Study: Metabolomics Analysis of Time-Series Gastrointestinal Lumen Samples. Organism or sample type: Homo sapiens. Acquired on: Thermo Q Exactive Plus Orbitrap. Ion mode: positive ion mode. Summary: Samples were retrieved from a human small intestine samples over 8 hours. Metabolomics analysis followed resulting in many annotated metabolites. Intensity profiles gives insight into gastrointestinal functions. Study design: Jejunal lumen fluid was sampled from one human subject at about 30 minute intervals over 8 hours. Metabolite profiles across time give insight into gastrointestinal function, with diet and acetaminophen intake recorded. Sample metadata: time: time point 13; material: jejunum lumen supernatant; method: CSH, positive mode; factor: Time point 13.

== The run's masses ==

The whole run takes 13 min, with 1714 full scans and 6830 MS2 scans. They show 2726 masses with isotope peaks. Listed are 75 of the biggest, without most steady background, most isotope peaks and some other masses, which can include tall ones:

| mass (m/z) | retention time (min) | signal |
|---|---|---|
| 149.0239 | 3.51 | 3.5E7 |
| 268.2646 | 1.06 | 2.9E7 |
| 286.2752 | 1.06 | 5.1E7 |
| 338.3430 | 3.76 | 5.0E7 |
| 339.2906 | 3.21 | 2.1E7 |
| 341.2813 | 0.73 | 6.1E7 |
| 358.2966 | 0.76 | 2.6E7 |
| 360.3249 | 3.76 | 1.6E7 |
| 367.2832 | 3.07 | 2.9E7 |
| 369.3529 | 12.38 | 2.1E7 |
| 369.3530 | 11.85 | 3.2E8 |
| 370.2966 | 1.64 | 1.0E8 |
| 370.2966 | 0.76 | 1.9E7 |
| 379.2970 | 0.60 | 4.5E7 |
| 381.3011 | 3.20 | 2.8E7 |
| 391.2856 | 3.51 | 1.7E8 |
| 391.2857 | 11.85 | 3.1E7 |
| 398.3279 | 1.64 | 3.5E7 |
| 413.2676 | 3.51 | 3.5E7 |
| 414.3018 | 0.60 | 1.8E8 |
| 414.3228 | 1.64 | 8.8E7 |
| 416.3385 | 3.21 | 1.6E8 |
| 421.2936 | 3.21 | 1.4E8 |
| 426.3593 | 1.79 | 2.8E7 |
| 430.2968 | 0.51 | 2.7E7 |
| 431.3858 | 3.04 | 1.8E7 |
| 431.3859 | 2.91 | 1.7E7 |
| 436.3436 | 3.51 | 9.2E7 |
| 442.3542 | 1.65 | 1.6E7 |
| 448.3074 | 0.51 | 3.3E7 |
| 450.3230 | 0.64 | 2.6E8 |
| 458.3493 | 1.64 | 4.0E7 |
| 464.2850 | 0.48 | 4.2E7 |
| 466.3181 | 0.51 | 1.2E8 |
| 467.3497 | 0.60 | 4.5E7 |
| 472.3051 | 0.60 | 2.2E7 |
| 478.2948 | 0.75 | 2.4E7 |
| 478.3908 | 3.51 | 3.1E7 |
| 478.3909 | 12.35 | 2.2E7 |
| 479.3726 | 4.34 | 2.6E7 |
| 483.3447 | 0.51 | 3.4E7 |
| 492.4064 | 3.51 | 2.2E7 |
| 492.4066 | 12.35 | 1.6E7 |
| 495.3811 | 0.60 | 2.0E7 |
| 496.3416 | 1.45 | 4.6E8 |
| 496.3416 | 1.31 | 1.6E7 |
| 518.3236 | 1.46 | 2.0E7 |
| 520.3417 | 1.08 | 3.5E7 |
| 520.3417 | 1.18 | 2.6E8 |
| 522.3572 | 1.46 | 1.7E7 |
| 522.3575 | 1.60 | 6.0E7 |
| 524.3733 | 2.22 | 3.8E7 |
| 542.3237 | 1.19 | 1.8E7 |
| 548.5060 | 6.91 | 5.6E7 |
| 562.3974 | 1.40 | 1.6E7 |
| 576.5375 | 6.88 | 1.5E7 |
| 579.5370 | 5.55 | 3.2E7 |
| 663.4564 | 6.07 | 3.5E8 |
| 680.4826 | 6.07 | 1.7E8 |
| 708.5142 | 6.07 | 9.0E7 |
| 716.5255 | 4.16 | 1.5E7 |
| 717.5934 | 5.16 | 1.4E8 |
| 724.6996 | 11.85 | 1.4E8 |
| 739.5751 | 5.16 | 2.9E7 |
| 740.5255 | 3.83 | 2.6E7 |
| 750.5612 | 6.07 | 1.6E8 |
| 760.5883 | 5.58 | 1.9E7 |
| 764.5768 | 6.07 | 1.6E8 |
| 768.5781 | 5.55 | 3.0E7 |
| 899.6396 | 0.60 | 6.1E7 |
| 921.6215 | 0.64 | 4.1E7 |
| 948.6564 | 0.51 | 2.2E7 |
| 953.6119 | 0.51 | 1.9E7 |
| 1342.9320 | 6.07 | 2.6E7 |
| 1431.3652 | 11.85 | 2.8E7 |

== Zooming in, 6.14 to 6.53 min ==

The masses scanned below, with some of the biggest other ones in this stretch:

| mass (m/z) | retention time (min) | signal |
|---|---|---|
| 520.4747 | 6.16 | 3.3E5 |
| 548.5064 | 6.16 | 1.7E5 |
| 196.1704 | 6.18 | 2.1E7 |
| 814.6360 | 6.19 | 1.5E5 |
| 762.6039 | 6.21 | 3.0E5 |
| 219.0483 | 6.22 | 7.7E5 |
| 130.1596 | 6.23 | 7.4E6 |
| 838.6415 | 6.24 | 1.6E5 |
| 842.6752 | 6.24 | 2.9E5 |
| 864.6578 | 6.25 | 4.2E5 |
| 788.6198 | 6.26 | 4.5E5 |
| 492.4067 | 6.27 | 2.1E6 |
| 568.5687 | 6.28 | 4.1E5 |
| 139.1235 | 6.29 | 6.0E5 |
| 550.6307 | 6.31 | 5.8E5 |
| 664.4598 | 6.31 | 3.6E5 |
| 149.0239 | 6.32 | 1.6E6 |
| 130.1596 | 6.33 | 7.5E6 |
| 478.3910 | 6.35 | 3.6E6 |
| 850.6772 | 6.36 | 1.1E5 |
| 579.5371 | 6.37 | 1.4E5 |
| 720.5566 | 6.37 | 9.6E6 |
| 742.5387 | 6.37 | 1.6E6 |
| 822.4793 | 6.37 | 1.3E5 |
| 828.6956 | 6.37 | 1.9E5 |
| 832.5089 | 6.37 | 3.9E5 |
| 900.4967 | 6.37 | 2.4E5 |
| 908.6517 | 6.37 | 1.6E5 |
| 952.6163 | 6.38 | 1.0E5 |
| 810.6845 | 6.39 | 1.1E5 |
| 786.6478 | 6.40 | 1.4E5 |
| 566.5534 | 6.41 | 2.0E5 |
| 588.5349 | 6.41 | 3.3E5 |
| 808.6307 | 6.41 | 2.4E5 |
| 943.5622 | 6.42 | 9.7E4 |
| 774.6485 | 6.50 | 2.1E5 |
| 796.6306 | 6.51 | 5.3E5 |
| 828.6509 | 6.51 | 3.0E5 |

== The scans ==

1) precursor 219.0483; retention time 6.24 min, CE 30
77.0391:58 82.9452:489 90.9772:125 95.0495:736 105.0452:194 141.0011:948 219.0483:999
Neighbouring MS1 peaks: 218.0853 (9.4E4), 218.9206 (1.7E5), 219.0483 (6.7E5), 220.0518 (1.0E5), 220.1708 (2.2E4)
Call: Diphenylsulfone, O=S(=O)(c1ccccc1)c1ccccc1; C12H10O2S, [M+H]+. No standard was run. Estimated probability 0.91. Likely class: Benzene and substituted derivatives.
Peak formulas, by exact mass: 77.0391 = C6H5+ phenyl; 95.0495 = C6H7O+ (loss of C6H4OS); 141.0011 = C6H5O2S+ (loss of C6H6); 219.0483 = precursor
Candidates for C12H10O2S [M+H]+, with the chance of each: Diphenylsulfone, O=S(=O)(c1ccccc1)c1ccccc1: 91%; other: 9%

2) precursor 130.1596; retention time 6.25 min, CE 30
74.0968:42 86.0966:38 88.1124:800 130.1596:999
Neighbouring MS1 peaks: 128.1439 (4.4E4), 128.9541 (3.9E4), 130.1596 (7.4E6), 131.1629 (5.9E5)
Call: Composition C8H20N+; not identified further. Estimated probability 1.00. Likely class: Organonitrogen compounds.
Peak formulas, by exact mass: 74.0968 = C4H12N+ (loss of C4H8); 86.0966 = C5H12N+ (loss of C3H8); 88.1124 = C5H14N+ (loss of C3H6); 130.1596 = precursor

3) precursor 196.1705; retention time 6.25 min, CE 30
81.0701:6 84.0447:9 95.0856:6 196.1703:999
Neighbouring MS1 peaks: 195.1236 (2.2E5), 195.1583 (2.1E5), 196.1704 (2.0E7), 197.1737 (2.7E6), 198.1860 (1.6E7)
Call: Composition C12H22NO+; not identified further. Estimated probability 1.00.
Peak formulas, by exact mass: 81.0701 = C6H9+ (loss of C6H13NO); 84.0447 = C4H6NO+ (loss of C8H16); 95.0856 = C7H11+ (loss of C5H11NO); 196.1703 = precursor

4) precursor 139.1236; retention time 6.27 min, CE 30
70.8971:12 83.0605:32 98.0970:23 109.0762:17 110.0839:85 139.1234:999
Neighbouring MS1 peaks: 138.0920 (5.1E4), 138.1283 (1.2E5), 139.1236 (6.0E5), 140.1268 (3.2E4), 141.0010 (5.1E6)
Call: Likely formula C8H14N2 ([M+H]+, ion C8H15N2+). Estimated probability 0.76.
Peak formulas, by exact mass: 83.0605 = C4H7N2+ (loss of C4H8); 98.0970 = C6H12N+ (loss of C2H3N); 109.0762 = C6H9N2+ (loss of C2H6); 139.1234 = precursor

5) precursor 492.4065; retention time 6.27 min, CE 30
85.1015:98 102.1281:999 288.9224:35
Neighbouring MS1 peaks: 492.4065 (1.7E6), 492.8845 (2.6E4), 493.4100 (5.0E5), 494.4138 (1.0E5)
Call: Best ion formula, uncertain: C30H54NO4+. Estimated probability 0.81.
Peak formulas, by exact mass: 85.1015 = C6H13+

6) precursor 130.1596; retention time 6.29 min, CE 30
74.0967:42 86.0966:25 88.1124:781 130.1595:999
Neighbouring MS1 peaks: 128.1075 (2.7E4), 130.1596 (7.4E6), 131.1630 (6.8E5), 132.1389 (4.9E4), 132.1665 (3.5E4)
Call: Composition C8H20N+; not identified further. Estimated probability 1.00. Likely class: Organonitrogen compounds.
Peak formulas, by exact mass: 74.0967 = C4H12N+ (loss of C4H8); 88.1124 = C5H14N+ (loss of C3H6); 130.1595 = precursor

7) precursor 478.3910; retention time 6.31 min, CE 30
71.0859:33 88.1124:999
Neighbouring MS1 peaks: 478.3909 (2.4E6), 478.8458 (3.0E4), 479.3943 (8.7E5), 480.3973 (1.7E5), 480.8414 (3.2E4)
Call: Composition C29H52NO4+; not identified further. Estimated probability 0.93. Likely class: Steroids and steroid derivatives.
Peak formulas, by exact mass: 88.1124 = C5H14N+

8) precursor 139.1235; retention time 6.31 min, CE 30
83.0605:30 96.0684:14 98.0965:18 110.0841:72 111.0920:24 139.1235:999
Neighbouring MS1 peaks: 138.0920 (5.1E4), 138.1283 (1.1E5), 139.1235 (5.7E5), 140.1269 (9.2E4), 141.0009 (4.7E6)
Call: Composition C8H15N2+; not identified further. Estimated probability 0.99.
Peak formulas, by exact mass: 83.0605 = C4H7N2+ (loss of C4H8); 98.0965 = C6H12N+ (loss of C2H3N); 111.0920 = C6H11N2+ (loss of C2H4); 139.1235 = precursor

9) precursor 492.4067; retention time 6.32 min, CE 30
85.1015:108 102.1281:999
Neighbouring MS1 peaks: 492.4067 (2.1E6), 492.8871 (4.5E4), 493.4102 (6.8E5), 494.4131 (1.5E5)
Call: Best ion formula, uncertain: C30H54NO4+. Estimated probability 0.81.
Peak formulas, by exact mass: 85.1015 = C6H13+

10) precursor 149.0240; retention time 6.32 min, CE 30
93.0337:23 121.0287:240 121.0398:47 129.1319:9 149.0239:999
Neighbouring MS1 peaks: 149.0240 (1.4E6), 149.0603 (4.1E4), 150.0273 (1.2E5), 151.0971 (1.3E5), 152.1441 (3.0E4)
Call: Composition C8H5O3+; not identified further. May be an in-source fragment. Estimated probability 1.00.
Peak formulas, by exact mass: 93.0337 = C6H5O+ (loss of C2O2); 121.0287 = C7H5O2+ (loss of CO); 149.0239 = precursor

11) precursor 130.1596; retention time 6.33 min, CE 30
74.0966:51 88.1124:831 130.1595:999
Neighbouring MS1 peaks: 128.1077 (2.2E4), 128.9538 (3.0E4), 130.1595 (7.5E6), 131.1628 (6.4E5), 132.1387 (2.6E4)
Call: Composition C8H20N+; not identified further. Estimated probability 1.00. Likely class: Organonitrogen compounds.
Peak formulas, by exact mass: 74.0966 = C4H12N+ (loss of C4H8); 88.1124 = C5H14N+ (loss of C3H6); 130.1595 = precursor

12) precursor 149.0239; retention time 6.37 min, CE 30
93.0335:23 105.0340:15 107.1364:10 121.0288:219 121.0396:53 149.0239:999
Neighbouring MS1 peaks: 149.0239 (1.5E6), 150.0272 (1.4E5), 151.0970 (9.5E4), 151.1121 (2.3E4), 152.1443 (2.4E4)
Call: Composition C8H5O3+; not identified further. May be an in-source fragment. Estimated probability 1.00.
Peak formulas, by exact mass: 93.0335 = C6H5O+ (loss of C2O2); 105.0340 = C7H5O+ (loss of CO2); 121.0288 = C7H5O2+ (loss of CO); 149.0239 = precursor

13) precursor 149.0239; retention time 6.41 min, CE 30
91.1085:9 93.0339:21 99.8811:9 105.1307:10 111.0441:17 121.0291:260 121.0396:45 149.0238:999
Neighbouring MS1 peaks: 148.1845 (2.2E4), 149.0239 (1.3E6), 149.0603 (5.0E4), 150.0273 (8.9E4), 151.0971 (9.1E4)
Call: Composition C8H5O3+; not identified further. May be an in-source fragment. Estimated probability 1.00.
Peak formulas, by exact mass: 93.0339 = C6H5O+ (loss of C2O2); 121.0291 = C7H5O2+ (loss of CO); 149.0238 = precursor

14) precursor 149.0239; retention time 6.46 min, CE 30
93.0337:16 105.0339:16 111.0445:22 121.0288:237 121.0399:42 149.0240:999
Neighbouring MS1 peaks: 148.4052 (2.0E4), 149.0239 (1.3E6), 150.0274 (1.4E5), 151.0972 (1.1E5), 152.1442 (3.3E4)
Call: Composition C8H5O3+; not identified further. May be an in-source fragment. Estimated probability 1.00.
Peak formulas, by exact mass: 93.0337 = C6H5O+ (loss of C2O2); 105.0339 = C7H5O+ (loss of CO2); 121.0288 = C7H5O2+ (loss of CO); 149.0240 = precursor

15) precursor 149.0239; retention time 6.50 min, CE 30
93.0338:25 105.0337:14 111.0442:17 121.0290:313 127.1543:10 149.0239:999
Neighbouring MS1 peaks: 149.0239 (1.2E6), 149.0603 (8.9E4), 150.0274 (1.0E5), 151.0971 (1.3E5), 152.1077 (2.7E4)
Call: Composition C8H5O3+; not identified further. May be an in-source fragment. Estimated probability 1.00.
Peak formulas, by exact mass: 93.0338 = C6H5O+ (loss of C2O2); 105.0337 = C7H5O+ (loss of CO2); 121.0290 = C7H5O2+ (loss of CO); 149.0239 = precursor

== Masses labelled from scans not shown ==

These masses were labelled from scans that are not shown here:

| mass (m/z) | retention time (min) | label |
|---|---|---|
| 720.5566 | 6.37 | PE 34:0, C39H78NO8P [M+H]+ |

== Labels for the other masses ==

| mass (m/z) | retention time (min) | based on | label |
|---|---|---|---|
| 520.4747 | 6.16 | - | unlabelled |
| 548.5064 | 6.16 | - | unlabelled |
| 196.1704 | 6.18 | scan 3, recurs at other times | C12H22NO+ (perhaps background, or a peak's tail) |
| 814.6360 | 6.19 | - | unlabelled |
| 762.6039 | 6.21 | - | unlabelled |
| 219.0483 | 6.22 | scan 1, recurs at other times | Diphenylsulfone, C12H10O2S [M+H]+, usually a lab contaminant (perhaps background, or a peak's tail) |
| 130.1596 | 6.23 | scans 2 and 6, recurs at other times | C8H20N+ (perhaps background, or a peak's tail) |
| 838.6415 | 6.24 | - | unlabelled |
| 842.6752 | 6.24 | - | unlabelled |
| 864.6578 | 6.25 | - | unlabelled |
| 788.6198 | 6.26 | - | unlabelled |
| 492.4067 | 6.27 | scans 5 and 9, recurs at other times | tentatively C30H54NO4+ (perhaps background, or a peak's tail) |
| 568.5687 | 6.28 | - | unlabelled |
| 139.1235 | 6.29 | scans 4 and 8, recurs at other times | probably C8H14N2 [M+H]+ (perhaps background, or a peak's tail) |
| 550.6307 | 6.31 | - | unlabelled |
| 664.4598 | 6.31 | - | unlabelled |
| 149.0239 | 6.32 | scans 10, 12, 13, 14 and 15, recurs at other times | C8H5O3+ (perhaps background, or a peak's tail) |
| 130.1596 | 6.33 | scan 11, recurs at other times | C8H20N+ (perhaps background, or a peak's tail) |
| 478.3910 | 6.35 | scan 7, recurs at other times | C29H52NO4+ (perhaps background, or a peak's tail) |
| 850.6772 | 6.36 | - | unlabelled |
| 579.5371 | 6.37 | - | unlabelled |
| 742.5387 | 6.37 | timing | probably [M+Na]+ of the molecule that gives 720.5566 (PE 34:0) |
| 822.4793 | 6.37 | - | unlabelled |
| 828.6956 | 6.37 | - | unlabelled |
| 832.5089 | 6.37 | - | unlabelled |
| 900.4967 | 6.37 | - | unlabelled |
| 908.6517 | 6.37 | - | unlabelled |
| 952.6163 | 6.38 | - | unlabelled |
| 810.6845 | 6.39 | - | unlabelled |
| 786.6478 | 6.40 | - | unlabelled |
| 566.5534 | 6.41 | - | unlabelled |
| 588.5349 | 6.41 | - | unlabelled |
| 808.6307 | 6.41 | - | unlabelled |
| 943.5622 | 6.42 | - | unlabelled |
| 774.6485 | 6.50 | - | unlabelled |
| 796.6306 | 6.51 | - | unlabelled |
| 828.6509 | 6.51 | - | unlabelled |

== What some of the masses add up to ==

- At 6.37 min, 2 masses probably come from one molecule, PE 34:0 (C39H78NO8P): 720.5566 [M+H]+ and 742.5387 [M+Na]+.